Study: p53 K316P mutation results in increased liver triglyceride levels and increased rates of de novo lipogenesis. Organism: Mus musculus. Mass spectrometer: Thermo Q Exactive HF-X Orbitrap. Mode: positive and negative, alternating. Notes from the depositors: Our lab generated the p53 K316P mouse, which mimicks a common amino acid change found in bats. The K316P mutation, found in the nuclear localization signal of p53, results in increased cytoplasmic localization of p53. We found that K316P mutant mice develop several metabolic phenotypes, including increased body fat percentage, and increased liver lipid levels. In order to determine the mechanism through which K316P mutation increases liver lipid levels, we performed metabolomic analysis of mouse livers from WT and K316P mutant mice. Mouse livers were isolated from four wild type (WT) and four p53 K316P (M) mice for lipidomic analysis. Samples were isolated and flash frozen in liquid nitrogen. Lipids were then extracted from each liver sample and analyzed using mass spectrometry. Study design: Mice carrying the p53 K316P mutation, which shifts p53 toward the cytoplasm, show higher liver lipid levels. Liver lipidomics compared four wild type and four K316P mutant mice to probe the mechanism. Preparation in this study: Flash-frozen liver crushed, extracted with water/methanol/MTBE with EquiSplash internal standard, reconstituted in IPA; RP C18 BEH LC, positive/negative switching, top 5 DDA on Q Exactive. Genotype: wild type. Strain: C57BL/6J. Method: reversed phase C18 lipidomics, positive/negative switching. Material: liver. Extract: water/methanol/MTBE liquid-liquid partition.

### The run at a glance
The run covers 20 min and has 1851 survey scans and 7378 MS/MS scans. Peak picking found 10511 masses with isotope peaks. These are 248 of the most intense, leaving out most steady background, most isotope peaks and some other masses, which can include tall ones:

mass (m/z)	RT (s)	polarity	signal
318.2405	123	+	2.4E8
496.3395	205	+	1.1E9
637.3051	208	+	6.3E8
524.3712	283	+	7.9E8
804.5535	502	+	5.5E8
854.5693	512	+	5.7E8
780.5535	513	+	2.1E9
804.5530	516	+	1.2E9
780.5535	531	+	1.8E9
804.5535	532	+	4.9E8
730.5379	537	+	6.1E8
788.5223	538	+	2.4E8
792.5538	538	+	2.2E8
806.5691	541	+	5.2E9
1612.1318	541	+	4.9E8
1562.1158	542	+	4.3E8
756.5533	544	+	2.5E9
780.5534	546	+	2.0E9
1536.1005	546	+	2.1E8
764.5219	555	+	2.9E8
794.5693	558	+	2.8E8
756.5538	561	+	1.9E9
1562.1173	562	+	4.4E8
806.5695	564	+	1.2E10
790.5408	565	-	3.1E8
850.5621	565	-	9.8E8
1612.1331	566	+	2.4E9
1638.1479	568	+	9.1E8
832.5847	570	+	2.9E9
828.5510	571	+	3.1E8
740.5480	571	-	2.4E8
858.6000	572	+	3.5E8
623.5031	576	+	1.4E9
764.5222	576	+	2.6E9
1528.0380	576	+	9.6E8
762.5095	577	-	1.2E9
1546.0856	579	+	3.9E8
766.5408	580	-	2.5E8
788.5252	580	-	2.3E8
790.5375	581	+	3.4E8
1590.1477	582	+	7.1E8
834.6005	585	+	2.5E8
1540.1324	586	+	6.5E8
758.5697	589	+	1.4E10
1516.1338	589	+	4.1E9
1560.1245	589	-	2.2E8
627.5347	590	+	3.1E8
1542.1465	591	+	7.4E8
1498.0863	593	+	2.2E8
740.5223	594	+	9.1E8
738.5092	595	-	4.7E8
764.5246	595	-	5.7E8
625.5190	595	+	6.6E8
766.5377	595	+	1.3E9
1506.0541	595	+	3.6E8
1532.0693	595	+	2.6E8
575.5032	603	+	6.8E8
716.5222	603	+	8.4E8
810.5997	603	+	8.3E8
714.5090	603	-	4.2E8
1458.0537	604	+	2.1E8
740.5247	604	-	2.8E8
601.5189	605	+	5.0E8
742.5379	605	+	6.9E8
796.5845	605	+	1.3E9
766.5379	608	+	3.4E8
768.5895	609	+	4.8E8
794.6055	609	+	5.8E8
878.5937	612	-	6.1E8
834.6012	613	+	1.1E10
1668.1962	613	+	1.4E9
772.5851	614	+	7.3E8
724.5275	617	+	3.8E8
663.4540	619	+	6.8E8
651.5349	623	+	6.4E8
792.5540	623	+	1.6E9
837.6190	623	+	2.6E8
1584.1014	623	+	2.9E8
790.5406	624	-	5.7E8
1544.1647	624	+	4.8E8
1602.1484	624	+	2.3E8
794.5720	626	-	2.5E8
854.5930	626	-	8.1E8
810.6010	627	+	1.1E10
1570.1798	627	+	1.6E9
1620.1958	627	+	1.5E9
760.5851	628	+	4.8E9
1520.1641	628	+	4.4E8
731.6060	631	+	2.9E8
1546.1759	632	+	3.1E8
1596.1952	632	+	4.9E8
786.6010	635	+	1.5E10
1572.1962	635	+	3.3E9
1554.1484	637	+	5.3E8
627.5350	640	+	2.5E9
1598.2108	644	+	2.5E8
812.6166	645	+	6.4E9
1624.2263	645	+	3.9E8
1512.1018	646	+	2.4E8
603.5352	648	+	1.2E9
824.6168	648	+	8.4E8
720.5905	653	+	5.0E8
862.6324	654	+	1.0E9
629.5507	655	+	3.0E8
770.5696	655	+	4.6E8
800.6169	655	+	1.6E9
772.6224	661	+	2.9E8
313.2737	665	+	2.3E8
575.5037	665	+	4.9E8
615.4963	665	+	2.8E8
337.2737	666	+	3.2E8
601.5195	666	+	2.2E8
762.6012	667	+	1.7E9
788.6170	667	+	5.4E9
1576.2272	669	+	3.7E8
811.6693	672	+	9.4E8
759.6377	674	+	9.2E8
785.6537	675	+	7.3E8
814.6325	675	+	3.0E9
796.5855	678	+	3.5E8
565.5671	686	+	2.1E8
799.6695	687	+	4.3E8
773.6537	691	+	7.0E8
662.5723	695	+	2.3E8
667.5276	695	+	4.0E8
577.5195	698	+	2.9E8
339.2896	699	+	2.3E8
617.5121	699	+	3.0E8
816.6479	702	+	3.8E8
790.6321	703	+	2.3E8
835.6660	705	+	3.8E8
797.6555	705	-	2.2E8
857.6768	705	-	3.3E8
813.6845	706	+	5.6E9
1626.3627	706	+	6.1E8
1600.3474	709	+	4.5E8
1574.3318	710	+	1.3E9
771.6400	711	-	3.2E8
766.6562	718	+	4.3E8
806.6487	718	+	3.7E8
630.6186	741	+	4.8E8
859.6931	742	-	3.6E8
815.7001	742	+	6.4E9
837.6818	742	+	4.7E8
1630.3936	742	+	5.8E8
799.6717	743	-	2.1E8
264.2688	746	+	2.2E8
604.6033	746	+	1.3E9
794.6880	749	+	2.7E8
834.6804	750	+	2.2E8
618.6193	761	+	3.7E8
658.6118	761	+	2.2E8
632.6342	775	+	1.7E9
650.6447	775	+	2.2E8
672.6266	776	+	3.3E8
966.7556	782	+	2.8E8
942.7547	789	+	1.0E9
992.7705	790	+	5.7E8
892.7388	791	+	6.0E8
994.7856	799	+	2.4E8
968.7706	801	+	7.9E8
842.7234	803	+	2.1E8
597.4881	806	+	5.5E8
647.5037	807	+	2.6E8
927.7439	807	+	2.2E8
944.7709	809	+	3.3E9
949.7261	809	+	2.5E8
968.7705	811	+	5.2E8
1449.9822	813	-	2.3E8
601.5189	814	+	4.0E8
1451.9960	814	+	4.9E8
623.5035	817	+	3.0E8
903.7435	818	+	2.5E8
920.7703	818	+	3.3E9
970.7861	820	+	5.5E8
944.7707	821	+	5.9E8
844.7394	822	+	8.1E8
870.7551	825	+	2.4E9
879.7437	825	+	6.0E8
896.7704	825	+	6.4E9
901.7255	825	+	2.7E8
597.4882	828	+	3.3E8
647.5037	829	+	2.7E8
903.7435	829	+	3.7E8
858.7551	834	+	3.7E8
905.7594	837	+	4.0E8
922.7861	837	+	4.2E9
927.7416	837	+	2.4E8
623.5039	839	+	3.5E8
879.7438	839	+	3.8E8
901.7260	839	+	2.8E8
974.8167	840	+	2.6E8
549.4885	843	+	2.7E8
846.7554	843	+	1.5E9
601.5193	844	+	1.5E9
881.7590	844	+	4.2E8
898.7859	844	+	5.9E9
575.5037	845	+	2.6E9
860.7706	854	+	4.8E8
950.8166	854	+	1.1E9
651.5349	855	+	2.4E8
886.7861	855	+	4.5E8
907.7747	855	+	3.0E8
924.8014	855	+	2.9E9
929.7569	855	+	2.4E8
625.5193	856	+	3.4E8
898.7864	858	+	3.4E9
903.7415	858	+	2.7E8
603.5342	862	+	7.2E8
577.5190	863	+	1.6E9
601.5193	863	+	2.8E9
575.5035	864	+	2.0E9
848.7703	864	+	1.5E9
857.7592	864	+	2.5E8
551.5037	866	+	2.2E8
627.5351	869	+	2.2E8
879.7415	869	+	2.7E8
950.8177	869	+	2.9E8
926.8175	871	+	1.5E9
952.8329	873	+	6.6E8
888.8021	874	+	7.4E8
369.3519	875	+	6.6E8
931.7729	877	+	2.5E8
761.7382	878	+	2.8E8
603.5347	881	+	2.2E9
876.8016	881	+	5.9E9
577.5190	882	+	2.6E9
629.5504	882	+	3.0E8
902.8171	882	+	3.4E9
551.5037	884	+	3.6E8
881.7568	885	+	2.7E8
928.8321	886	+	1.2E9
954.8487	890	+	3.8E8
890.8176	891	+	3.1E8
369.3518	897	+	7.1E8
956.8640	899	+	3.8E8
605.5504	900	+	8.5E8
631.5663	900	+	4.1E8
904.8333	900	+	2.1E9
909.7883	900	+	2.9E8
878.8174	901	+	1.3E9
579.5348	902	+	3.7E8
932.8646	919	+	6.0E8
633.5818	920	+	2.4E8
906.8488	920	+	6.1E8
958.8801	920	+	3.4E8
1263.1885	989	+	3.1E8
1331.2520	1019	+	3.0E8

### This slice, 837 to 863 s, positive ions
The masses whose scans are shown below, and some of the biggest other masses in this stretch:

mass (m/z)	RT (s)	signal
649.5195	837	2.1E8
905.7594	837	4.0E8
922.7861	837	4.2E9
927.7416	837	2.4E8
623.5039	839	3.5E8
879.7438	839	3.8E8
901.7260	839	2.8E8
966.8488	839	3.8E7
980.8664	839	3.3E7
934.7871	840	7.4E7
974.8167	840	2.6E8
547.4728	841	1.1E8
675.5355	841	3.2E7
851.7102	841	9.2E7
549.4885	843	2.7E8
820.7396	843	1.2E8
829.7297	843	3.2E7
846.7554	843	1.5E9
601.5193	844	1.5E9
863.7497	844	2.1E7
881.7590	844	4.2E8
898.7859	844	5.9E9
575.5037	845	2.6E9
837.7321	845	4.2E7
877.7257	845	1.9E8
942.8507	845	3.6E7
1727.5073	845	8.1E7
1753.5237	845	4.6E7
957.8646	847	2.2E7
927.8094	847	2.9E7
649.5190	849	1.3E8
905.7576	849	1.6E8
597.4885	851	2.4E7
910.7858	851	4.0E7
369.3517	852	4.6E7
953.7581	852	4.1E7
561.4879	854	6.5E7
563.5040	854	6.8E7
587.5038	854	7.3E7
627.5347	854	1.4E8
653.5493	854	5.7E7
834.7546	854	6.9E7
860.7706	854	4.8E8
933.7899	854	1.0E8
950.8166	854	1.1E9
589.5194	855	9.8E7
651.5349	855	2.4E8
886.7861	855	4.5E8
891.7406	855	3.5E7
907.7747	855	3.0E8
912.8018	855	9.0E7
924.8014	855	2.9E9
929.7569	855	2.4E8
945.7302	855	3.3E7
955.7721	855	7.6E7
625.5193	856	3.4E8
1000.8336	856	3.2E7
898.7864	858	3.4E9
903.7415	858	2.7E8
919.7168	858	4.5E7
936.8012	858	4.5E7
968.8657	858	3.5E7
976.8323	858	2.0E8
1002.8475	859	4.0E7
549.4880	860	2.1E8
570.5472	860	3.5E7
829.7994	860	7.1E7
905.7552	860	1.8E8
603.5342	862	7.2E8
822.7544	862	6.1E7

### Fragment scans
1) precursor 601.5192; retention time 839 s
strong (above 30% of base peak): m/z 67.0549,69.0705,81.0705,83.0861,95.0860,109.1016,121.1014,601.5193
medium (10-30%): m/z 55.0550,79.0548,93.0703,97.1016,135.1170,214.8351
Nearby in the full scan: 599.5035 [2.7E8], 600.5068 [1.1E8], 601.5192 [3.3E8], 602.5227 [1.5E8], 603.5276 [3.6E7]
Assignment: The ion is C39H69O4+. (p = 0.99).
Peaks:
  55.0550 C4H7+
  67.0549 C5H7+
  69.0705 C5H9+
  79.0548 C6H7+
  81.0705 C6H9+
  83.0861 C6H11+
  93.0703 C7H9+
  95.0860 C7H11+
  97.1016 C7H13+
  109.1016 C8H13+
  121.1014 C9H13+
  135.1170 C10H15+
  601.5193 C39H69O4+ precursor

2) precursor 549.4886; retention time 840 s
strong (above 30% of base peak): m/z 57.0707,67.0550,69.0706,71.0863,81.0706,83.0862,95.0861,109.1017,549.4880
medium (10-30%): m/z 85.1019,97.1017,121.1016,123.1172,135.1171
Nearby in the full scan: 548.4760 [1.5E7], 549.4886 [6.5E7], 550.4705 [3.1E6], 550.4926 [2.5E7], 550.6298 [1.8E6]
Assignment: The ion is C35H65O4+. (p = 1.00). Likely class: Glycerolipids.
Peaks:
  57.0707 C4H9+
  67.0550 C5H7+
  69.0706 C5H9+
  71.0863 C5H11+
  81.0706 C6H9+
  83.0862 C6H11+
  85.1019 C6H13+
  95.0861 C7H11+
  97.1017 C7H13+
  109.1017 C8H13+
  121.1016 C9H13+
  123.1172 C9H15+
  135.1171 C10H15+
  549.4880 C35H65O4+ precursor

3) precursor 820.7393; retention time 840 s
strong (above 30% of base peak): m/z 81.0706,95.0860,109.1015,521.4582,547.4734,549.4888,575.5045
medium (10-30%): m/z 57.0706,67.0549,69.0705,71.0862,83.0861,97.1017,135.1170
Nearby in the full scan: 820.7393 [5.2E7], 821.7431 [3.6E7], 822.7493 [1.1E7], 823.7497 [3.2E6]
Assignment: Lipid: TG 48:2 (C51H94O6, [M+NH4]+).
Peaks:
  57.0706 C4H9+
  67.0549 C5H7+
  69.0705 C5H9+
  71.0862 C5H11+
  81.0706 C6H9+
  83.0861 C6H11+
  95.0860 C7H11+
  97.1017 C7H13+
  109.1015 C8H13+
  135.1170 C10H15+
  521.4582 C33H61O4+
  547.4734 C35H63O4+
  549.4888 C35H65O4+
  575.5045 C37H67O4+

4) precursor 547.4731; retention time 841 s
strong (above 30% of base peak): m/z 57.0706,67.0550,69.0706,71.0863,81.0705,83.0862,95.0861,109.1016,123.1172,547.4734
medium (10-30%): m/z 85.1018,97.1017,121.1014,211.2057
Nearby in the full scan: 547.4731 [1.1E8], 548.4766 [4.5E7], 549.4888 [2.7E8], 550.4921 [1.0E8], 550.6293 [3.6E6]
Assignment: Appears at about the same time as scan 3, which has this ion among its fragments, so it may be a piece broken off in the ion source. Without that clue: The ion is C35H63O4+. (p = 0.99).
Peaks:
  57.0706 C4H9+
  67.0550 C5H7+
  69.0706 C5H9+
  71.0863 C5H11+
  81.0705 C6H9+
  83.0862 C6H11+
  85.1018 C6H13+
  95.0861 C7H11+
  97.1017 C7H13+
  109.1016 C8H13+
  121.1014 C9H13+
  123.1172 C9H15+
  211.2057 C14H27O+
  547.4734 C35H63O4+ precursor

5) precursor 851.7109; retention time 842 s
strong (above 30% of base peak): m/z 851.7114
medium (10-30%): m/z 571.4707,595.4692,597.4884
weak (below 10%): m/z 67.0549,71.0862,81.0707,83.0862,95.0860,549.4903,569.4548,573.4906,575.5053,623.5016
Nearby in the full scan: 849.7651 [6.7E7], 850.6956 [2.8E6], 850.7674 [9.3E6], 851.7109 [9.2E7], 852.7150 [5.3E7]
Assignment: Likely formula C53H96O6 ([M+Na]+, ion C53H96NaO6+). (p = 0.89).
Peaks:
  67.0549 C5H7+
  71.0862 C5H11+
  81.0707 C6H9+
  83.0862 C6H11+
  95.0860 C7H11+
  549.4903 C35H65O4+
  569.4548 C35H62NaO4+
  571.4707 C35H64NaO4+
  573.4906 C37H65O4+
  595.4692 C37H64NaO4+
  623.5016 C39H68NaO4+
  851.7114 C53H96NaO6+ precursor

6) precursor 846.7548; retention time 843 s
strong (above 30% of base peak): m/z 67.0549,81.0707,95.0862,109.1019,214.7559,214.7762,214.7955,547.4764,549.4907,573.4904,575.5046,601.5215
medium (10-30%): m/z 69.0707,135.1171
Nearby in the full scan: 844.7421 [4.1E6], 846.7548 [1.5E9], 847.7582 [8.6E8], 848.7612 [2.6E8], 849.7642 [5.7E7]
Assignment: Appears at about the same time as scan 5, and the two masses fit one molecule, C53H96O6, as [M+Na]+ there and [M+NH4]+ here. triacylglycerol; TG 50:3; C53H96O6; [M+NH4]+.
Peaks:
  67.0549 C5H7+
  69.0707 C5H9+
  81.0707 C6H9+
  95.0862 C7H11+
  109.1019 C8H13+
  135.1171 C10H15+
  547.4764 C35H63O4+
  549.4907 C35H65O4+
  573.4904 C37H65O4+
  575.5046 C37H67O4+
  601.5215 C39H69O4+

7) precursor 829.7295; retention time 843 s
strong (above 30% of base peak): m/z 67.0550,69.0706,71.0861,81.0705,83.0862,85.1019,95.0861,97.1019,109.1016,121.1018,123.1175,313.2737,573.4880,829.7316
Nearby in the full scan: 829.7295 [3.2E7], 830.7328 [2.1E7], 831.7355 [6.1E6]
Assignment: Elutes with scan 6, and together they fit one molecule, C53H96O6, as [M+NH4]+ there and [M+H]+ here. The ion is then C53H97O6+.
Peaks:
  67.0550 C5H7+
  69.0706 C5H9+
  71.0861 C5H11+
  81.0705 C6H9+
  83.0862 C6H11+
  85.1019 C6H13+
  95.0861 C7H11+
  97.1019 C7H13+
  109.1016 C8H13+
  121.1018 C9H13+
  123.1175 C9H15+
  313.2737 C19H37O3+
  573.4880 C37H65O4+
  829.7316 C53H97O6+ precursor

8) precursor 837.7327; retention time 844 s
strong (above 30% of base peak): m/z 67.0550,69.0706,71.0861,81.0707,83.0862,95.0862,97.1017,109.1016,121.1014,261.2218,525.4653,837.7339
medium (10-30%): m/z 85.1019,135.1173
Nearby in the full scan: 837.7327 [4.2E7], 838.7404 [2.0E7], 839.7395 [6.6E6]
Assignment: Best ion formula, uncertain: C55H97O5+.
Peaks:
  67.0550 C5H7+
  69.0706 C5H9+
  71.0861 C5H11+
  81.0707 C6H9+
  83.0862 C6H11+
  85.1019 C6H13+
  95.0862 C7H11+
  97.1017 C7H13+
  109.1016 C8H13+
  121.1014 C9H13+
  135.1173 C10H15+
  261.2218 C18H29O+
  837.7339 C55H97O5+ precursor

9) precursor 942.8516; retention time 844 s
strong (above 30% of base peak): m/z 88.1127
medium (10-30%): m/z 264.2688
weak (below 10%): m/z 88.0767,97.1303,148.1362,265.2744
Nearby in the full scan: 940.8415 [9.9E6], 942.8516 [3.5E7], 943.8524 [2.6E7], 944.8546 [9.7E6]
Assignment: Best ion formula, uncertain: C60H112NO6+. This scan alone may not settle the call. (p = 0.70).
Peaks:
  264.2688 C18H34N+

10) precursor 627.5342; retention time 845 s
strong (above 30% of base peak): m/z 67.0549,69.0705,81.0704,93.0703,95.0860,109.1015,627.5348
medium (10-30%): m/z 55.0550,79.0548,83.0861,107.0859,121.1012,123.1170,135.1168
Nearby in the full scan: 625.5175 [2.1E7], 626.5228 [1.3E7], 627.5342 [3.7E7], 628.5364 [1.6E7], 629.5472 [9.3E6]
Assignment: Likely formula C41H72O5 ([M+H-H2O]+, ion C41H71O4+). (p = 0.87).
Peaks:
  55.0550 C4H7+
  67.0549 C5H7+
  69.0705 C5H9+
  79.0548 C6H7+
  81.0704 C6H9+
  83.0861 C6H11+
  93.0703 C7H9+
  95.0860 C7H11+
  107.0859 C8H11+
  109.1015 C8H13+
  121.1012 C9H13+
  123.1170 C9H15+
  135.1168 C10H15+
  627.5348 C41H71O4+ precursor

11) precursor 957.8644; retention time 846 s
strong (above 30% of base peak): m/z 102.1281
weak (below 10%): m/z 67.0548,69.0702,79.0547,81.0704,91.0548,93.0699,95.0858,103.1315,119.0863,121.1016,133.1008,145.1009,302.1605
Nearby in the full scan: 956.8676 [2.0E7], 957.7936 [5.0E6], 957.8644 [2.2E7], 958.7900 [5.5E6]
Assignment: Best ion formula, uncertain: C61H114NO6+. The selected precursor is its M+1 isotope peak. (p = 0.78)

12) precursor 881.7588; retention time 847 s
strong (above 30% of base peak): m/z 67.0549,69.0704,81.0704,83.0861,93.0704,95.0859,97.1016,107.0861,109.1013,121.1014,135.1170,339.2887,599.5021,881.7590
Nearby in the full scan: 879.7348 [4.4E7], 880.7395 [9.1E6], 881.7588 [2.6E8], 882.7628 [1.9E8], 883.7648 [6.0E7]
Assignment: The ion is C57H101O6+. (p = 0.98). Likely class: Glycerolipids. This ion alone may not settle the call.
Peaks:
  67.0549 C5H7+
  69.0704 C5H9+
  81.0704 C6H9+
  83.0861 C6H11+
  93.0704 C7H9+
  95.0859 C7H11+
  97.1016 C7H13+
  107.0861 C8H11+
  109.1013 C8H13+
  121.1014 C9H13+
  135.1170 C10H15+
  881.7590 C57H101O6+ precursor

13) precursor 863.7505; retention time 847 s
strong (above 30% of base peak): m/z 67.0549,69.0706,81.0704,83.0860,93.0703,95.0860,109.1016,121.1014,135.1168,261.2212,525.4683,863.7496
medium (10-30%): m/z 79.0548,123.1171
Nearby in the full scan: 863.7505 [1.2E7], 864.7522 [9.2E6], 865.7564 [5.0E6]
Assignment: Best ion formula, uncertain: C57H99O5+.
Peaks:
  67.0549 C5H7+
  69.0706 C5H9+
  79.0548 C6H7+
  81.0704 C6H9+
  83.0860 C6H11+
  93.0703 C7H9+
  95.0860 C7H11+
  109.1016 C8H13+
  121.1014 C9H13+
  123.1171 C9H15+
  135.1168 C10H15+
  261.2212 C18H29O+
  525.4683 C36H61O2+
  863.7496 C57H99O5+ precursor

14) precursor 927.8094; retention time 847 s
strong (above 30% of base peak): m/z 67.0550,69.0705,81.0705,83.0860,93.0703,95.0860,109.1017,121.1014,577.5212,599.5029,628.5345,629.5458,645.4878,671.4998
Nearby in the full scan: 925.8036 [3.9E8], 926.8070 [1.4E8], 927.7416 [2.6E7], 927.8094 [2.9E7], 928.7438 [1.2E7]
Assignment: Best ion formula, uncertain: C58H107N2O6+. This ion alone may not settle the call. (p = 0.82).
Peaks:
  67.0550 C5H7+
  69.0705 C5H9+
  81.0705 C6H9+
  83.0860 C6H11+
  93.0703 C7H9+
  95.0860 C7H11+
  109.1017 C8H13+
  121.1014 C9H13+
  577.5212 C37H69O4+
  628.5345 C40H70NO4+
  629.5458 C36H73N2O6+
  645.4878 C38H65N2O6+

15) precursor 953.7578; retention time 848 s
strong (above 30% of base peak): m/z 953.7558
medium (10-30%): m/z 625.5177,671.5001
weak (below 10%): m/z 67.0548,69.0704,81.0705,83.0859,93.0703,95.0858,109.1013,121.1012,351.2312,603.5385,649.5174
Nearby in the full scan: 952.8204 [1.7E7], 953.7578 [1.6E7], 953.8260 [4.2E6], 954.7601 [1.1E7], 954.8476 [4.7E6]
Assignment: Best ion formula, uncertain: C61H102NaO6+. This ion alone may not settle the call. (p = 0.78).
Peaks:
  67.0548 C5H7+
  69.0704 C5H9+
  81.0705 C6H9+
  83.0859 C6H11+
  93.0703 C7H9+
  95.0858 C7H11+
  109.1013 C8H13+
  121.1012 C9H13+
  351.2312 C22H32NaO2+
  603.5385 C39H71O4+
  625.5177 C39H70NaO4+
  649.5174 C41H70NaO4+
  953.7558 C61H102NaO6+ precursor

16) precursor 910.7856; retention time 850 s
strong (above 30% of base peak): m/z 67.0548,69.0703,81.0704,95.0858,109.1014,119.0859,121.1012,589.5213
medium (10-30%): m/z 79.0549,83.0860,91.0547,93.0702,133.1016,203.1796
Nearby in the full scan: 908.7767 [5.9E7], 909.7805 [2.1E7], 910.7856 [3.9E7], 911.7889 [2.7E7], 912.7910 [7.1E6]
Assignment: Likely formula C58H100O6 ([M+NH4]+, ion C58H104NO6+). (p = 0.93).
Peaks:
  67.0548 C5H7+
  69.0703 C5H9+
  79.0549 C6H7+
  81.0704 C6H9+
  83.0860 C6H11+
  91.0547 C7H7+
  93.0702 C7H9+
  95.0858 C7H11+
  109.1014 C8H13+
  119.0859 C9H11+
  121.1012 C9H13+
  133.1016 C10H13+
  203.1796 C15H23+
  589.5213 C38H69O4+

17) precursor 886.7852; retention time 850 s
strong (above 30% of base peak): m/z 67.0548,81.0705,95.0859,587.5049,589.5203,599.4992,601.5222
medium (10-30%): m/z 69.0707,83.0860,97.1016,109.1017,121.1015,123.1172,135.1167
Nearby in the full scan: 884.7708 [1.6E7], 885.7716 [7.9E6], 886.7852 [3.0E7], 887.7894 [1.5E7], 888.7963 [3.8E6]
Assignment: Lipid: TG 53:4 (C56H100O6, [M+NH4]+).
Peaks:
  67.0548 C5H7+
  69.0707 C5H9+
  81.0705 C6H9+
  83.0860 C6H11+
  95.0859 C7H11+
  97.1016 C7H13+
  109.1017 C8H13+
  121.1015 C9H13+
  123.1172 C9H15+
  135.1167 C10H15+
  587.5049 C38H67O4+
  589.5203 C38H69O4+
  601.5222 C39H69O4+

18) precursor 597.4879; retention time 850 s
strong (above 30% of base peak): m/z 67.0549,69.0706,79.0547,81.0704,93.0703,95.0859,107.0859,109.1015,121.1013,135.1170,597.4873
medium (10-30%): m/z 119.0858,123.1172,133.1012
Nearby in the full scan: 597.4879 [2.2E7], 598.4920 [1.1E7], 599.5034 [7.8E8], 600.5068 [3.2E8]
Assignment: Best ion formula, uncertain: C39H65O4+.
Peaks:
  67.0549 C5H7+
  69.0706 C5H9+
  79.0547 C6H7+
  81.0704 C6H9+
  93.0703 C7H9+
  95.0859 C7H11+
  107.0859 C8H11+
  109.1015 C8H13+
  119.0858 C9H11+
  121.1013 C9H13+
  123.1172 C9H15+
  133.1012 C10H13+
  135.1170 C10H15+
  597.4873 C39H65O4+ precursor

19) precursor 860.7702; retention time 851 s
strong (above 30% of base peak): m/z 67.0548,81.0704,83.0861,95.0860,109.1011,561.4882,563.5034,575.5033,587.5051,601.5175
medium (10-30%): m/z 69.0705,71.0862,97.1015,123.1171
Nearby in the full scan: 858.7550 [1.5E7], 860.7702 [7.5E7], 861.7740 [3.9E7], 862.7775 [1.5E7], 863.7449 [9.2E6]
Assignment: Lipid: TG 51:3 (C54H98O6, [M+NH4]+).
Peaks:
  67.0548 C5H7+
  69.0705 C5H9+
  71.0862 C5H11+
  81.0704 C6H9+
  83.0861 C6H11+
  95.0860 C7H11+
  97.1015 C7H13+
  109.1011 C8H13+
  123.1171 C9H15+
  561.4882 C36H65O4+
  563.5034 C36H67O4+
  575.5033 C37H67O4+
  587.5051 C38H67O4+

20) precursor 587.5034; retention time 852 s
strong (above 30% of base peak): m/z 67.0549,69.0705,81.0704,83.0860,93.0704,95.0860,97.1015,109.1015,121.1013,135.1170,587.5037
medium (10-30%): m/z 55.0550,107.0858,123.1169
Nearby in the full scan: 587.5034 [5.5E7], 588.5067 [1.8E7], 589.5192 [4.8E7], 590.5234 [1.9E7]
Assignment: Comes out with scan 17, which has this ion among its fragments, so it may be a piece formed before the scan. Going by this scan only: The ion is C38H67O4+. (p = 0.97).
Peaks:
  55.0550 C4H7+
  67.0549 C5H7+
  69.0705 C5H9+
  81.0704 C6H9+
  83.0860 C6H11+
  93.0704 C7H9+
  95.0860 C7H11+
  97.1015 C7H13+
  107.0858 C8H11+
  109.1015 C8H13+
  121.1013 C9H13+
  123.1169 C9H15+
  135.1170 C10H15+
  587.5037 C38H67O4+ precursor

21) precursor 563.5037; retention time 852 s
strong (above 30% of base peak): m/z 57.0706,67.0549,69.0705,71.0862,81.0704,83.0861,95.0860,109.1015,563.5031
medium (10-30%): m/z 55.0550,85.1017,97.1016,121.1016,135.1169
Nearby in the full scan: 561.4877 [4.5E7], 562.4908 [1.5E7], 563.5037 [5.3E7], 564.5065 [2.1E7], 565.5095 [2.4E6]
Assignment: Elutes with scan 19, which has this ion among its fragments, so it may be a piece formed before the scan. Going by this scan only: The ion is C36H67O4+. (p = 0.99).
Peaks:
  55.0550 C4H7+
  57.0706 C4H9+
  67.0549 C5H7+
  69.0705 C5H9+
  71.0862 C5H11+
  81.0704 C6H9+
  83.0861 C6H11+
  85.1017 C6H13+
  95.0860 C7H11+
  97.1016 C7H13+
  109.1015 C8H13+
  121.1016 C9H13+
  135.1169 C10H15+
  563.5031 C36H67O4+ precursor

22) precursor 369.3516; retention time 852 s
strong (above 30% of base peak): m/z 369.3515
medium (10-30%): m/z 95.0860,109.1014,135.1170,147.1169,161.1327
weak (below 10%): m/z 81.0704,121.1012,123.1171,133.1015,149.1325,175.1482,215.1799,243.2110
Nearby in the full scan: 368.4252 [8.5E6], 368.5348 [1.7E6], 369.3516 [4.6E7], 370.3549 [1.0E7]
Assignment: The ion is C27H45+. (p = 1.00). Likely class: Steroids and steroid derivatives.
Peaks:
  81.0704 C6H9+
  95.0860 C7H11+
  109.1014 C8H13+
  121.1012 C9H13+
  123.1171 C9H15+
  133.1015 C10H13+
  135.1170 C10H15+
  147.1169 C11H15+
  149.1325 C11H17+
  161.1327 C12H17+
  175.1482 C13H19+
  215.1799 C16H23+
  243.2110 C18H27+
  369.3515 C27H45+ precursor

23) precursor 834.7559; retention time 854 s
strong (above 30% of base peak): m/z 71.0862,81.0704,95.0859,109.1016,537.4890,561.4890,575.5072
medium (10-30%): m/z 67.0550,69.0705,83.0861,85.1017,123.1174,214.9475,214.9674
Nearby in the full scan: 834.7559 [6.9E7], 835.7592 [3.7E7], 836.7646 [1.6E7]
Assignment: Lipid: TG 49:2 (C52H96O6, [M+NH4]+). Sum composition; the individual chains are not resolved.
Peaks:
  67.0550 C5H7+
  69.0705 C5H9+
  71.0862 C5H11+
  81.0704 C6H9+
  83.0861 C6H11+
  85.1017 C6H13+
  95.0859 C7H11+
  109.1016 C8H13+
  123.1174 C9H15+
  537.4890 C34H65O4+
  561.4890 C36H65O4+
  575.5072 C37H67O4+

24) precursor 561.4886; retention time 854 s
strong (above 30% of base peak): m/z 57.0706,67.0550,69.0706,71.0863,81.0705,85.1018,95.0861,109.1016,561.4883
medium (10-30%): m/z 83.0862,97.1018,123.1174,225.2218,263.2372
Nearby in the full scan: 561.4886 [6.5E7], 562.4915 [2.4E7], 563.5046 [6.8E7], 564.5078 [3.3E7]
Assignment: Appears at about the same time as scan 19, whose fragments include this mass, so it may be a piece broken off in the ion source. From this scan alone: The ion is C36H65O4+. (p = 1.00).
Peaks:
  57.0706 C4H9+
  67.0550 C5H7+
  69.0706 C5H9+
  71.0863 C5H11+
  81.0705 C6H9+
  83.0862 C6H11+
  85.1018 C6H13+
  95.0861 C7H11+
  97.1018 C7H13+
  109.1016 C8H13+
  123.1174 C9H15+
  225.2218 C15H29O+
  263.2372 C18H31O+
  561.4883 C36H65O4+ precursor

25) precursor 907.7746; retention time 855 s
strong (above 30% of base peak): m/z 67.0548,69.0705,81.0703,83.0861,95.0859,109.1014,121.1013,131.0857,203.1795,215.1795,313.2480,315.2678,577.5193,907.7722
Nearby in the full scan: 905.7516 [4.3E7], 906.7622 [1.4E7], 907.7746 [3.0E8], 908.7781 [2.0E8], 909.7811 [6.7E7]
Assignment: The ion is C59H103O6+. This ion alone may not settle the call. (p = 0.98).
Peaks:
  67.0548 C5H7+
  69.0705 C5H9+
  81.0703 C6H9+
  83.0861 C6H11+
  95.0859 C7H11+
  109.1014 C8H13+
  121.1013 C9H13+
  131.0857 C10H11+
  203.1795 C15H23+
  215.1795 C16H23+
  577.5193 C37H69O4+
  907.7722 C59H103O6+ precursor

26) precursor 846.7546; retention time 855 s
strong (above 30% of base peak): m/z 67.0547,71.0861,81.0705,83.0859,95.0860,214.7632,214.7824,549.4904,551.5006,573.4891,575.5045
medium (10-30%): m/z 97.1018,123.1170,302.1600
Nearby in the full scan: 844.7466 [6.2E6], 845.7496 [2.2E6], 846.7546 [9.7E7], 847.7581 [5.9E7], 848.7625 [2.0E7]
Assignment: This mass peaks at the same time as that of scan 5, and the two masses fit one molecule, C53H96O6, as [M+Na]+ there and [M+NH4]+ here. That would make the ion C53H100NO6+.
Peaks:
  67.0547 C5H7+
  71.0861 C5H11+
  81.0705 C6H9+
  83.0859 C6H11+
  95.0860 C7H11+
  97.1018 C7H13+
  123.1170 C9H15+
  302.1600 C14H24NO6+
  549.4904 C35H65O4+
  573.4891 C37H65O4+
  575.5045 C37H67O4+

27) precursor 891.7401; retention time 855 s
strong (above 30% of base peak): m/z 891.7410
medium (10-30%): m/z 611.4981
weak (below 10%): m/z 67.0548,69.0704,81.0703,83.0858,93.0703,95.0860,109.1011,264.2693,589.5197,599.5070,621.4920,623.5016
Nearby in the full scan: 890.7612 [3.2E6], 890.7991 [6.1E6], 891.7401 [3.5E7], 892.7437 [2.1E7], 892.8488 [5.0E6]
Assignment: Elutes with scan 17, and together they fit one molecule, C56H100O6, as [M+NH4]+ there and [M+Na]+ here. So this ion is probably C56H100NaO6+.
Peaks:
  67.0548 C5H7+
  69.0704 C5H9+
  81.0703 C6H9+
  83.0858 C6H11+
  93.0703 C7H9+
  95.0860 C7H11+
  109.1011 C8H13+
  599.5070 C39H67O4+
  623.5016 C39H68NaO4+
  891.7410 C56H100NaO6+ precursor

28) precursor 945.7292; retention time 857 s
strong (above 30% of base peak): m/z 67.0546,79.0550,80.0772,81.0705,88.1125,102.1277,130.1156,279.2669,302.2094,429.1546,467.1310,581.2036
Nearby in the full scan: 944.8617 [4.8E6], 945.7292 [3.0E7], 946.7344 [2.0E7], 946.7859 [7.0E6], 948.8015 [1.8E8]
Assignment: Appears at about the same time as scan 25, and the two masses fit one molecule, C59H102O6, as [M+H]+ there and [M+K]+ here. The ion is then C59H102KO6+.

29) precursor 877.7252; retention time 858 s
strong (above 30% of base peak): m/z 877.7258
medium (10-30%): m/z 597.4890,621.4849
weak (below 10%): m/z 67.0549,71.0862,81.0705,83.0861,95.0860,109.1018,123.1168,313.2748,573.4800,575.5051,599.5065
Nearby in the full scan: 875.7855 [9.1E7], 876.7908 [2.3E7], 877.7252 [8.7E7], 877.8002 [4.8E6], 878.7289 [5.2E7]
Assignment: Best ion formula, uncertain: C55H98NaO6+.
Peaks:
  67.0549 C5H7+
  71.0862 C5H11+
  81.0705 C6H9+
  83.0861 C6H11+
  95.0860 C7H11+
  109.1018 C8H13+
  123.1168 C9H15+
  313.2748 C19H37O3+
  599.5065 C39H67O4+
  621.4849 C39H66NaO4+
  877.7258 C55H98NaO6+ precursor

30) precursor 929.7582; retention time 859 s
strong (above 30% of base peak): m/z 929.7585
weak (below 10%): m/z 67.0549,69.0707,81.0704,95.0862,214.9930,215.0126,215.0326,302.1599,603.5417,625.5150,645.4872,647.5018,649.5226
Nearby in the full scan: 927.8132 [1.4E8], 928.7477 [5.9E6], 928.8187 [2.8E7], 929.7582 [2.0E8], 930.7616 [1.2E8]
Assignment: Appears at about the same time as scan 25, and the two masses fit one molecule, C59H102O6, as [M+H]+ there and [M+Na]+ here. That would make the ion C59H102NaO6+.
Peaks:
  67.0549 C5H7+
  69.0707 C5H9+
  81.0704 C6H9+
  95.0862 C7H11+
  215.0326 C10H8NaO4+
  645.4872 C41H66NaO4+
  647.5018 C41H68NaO4+
  649.5226 C43H69O4+
  929.7585 C59H102NaO6+ precursor

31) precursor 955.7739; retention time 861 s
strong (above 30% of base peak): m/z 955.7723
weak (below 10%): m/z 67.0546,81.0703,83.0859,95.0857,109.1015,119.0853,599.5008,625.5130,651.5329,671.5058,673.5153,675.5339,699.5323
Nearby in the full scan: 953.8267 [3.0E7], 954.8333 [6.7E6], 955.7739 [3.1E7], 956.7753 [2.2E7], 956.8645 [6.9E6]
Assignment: Best ion formula, uncertain: C61H104NaO6+.
Peaks:
  67.0546 C5H7+
  81.0703 C6H9+
  83.0859 C6H11+
  95.0857 C7H11+
  109.1015 C8H13+
  119.0853 C9H11+
  599.5008 C37H68NaO4+
  651.5329 C41H72NaO4+
  671.5058 C43H68NaO4+
  675.5339 C43H72NaO4+
  699.5323 C45H72NaO4+
  955.7723 C61H104NaO6+ precursor

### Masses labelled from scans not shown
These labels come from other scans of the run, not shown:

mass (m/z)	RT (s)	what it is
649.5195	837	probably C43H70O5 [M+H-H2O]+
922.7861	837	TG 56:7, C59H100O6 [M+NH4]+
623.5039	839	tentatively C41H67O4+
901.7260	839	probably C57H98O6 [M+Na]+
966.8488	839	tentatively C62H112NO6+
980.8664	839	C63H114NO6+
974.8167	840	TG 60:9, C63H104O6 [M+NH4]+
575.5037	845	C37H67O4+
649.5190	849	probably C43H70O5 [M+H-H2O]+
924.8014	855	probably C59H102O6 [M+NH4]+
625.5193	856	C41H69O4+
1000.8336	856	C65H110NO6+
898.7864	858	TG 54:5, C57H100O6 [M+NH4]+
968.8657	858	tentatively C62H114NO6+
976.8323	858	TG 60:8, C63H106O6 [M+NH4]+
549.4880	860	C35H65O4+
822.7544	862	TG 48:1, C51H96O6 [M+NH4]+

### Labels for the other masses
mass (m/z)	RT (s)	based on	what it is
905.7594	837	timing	probably [M+H]+ of the molecule that gives 922.7861 (TG 56:7)
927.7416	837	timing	probably [M+Na]+ of the molecule that gives 922.7861 (TG 56:7)
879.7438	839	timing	probably [M+H]+ of the molecule that gives 901.7260 (C57H98O6)
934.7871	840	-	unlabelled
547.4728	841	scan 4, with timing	C35H63O4+, probably an in-source fragment of the molecule that gives 820.7396 (TG 48:2)
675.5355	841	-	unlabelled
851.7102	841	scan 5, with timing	probably [M+Na]+ of the molecule that gives 846.7554 (TG 50:3)
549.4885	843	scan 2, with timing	C35H65O4+, probably an in-source fragment of the molecule that gives 846.7554 (TG 50:3)
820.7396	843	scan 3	TG 48:2, C51H94O6 [M+NH4]+
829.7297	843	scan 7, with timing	probably [M+H]+ of the molecule that gives 846.7554 (TG 50:3)
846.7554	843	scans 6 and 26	TG 50:3, C53H96O6 [M+NH4]+
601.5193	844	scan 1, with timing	C39H69O4+, probably an in-source fragment of the molecule that gives 846.7554 (TG 50:3)
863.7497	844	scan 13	tentatively C57H99O5+
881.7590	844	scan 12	probably C57H101O6+
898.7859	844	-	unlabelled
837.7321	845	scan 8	tentatively C55H97O5+
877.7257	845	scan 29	tentatively C55H98NaO6+
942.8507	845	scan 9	tentatively C60H112NO6+
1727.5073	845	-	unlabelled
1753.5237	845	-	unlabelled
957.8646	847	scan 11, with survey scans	probably an isotope peak of 956.8653
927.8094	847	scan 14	tentatively C58H107N2O6+
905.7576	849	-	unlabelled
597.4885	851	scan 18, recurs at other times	tentatively C39H65O4+ (perhaps background, or a peak's tail)
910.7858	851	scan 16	probably C58H100O6 [M+NH4]+
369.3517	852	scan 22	C27H45+
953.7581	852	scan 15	tentatively C61H102NaO6+
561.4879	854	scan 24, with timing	C36H65O4+, probably an in-source fragment of the molecule that gives 860.7706 (TG 51:3)
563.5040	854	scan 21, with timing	C36H67O4+, probably an in-source fragment of the molecule that gives 860.7706 (TG 51:3)
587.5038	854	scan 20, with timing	C38H67O4+, probably an in-source fragment of the molecule that gives 860.7706 (TG 51:3)
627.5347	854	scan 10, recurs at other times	probably C41H72O5 [M+H-H2O]+ (perhaps background, or a peak's tail)
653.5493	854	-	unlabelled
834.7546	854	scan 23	TG 49:2, C52H96O6 [M+NH4]+
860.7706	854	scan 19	TG 51:3, C54H98O6 [M+NH4]+
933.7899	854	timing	probably [M+H]+ of the molecule that gives 955.7721 (tentatively C61H104O6)
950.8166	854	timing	probably [M+NH4]+ of the molecule that gives 955.7721 (tentatively C61H104O6)
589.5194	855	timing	probably an in-source fragment of the molecule that gives 886.7861 (TG 53:4)
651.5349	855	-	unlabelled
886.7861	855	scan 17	TG 53:4, C56H100O6 [M+NH4]+
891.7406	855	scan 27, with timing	probably [M+Na]+ of the molecule that gives 886.7861 (TG 53:4)
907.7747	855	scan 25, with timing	probably [M+H]+ of the molecule that gives 924.8014 (C59H102O6)
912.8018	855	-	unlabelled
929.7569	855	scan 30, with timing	probably [M+Na]+ of the molecule that gives 924.8014 (C59H102O6)
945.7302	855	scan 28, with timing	probably [M+K]+ of the molecule that gives 924.8014 (C59H102O6)
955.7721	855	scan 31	tentatively C61H104NaO6+, which with 933.7899 and 950.8166 fits [M+Na]+ of C61H104O6
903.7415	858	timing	probably [M+Na]+ of the molecule that gives 898.7864 (TG 54:5)
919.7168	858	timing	probably [M+K]+ of the molecule that gives 898.7864 (TG 54:5)
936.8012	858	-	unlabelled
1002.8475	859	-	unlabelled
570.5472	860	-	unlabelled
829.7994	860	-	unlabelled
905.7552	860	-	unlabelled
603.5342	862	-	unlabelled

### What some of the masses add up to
- At 837 s, 3 masses probably come from one molecule, TG 56:7 (C59H100O6): 922.7861 [M+NH4]+, 905.7594 [M+H]+ and 927.7416 [M+Na]+.
- At 839 s, 2 masses probably come from one molecule, C57H98O6: 901.7260 [M+Na]+ and 879.7438 [M+H]+.
- At 843 s, 5 masses probably come from one molecule, TG 50:3 (C53H96O6): 846.7554 [M+NH4]+, 829.7297 [M+H]+, 851.7102 [M+Na]+, 549.4885 fragment and 601.5193 fragment.
- At 843 s, 2 masses probably come from one molecule, TG 48:2 (C51H94O6): 820.7396 [M+NH4]+ and 547.4728 fragment.
- At 854 s, 4 masses probably come from one molecule, TG 51:3 (C54H98O6): 860.7706 [M+NH4]+, 561.4879 fragment, 563.5040 fragment and 587.5038 fragment.
- At 855 s, 3 masses probably come from one molecule, TG 53:4 (C56H100O6): 886.7861 [M+NH4]+, 891.7406 [M+Na]+ and 589.5194 fragment.
- At 855 s, 4 masses probably come from one molecule, C59H102O6: 924.8014 [M+NH4]+, 907.7747 [M+H]+, 929.7569 [M+Na]+ and 945.7302 [M+K]+.
- At 855 s, 3 masses probably come from one molecule, C61H104O6: 955.7721 [M+Na]+, 933.7899 [M+H]+ and 950.8166 [M+NH4]+.
- At 858 s, 3 masses probably come from one molecule, TG 54:5 (C57H100O6): 898.7864 [M+NH4]+, 903.7415 [M+Na]+ and 919.7168 [M+K]+.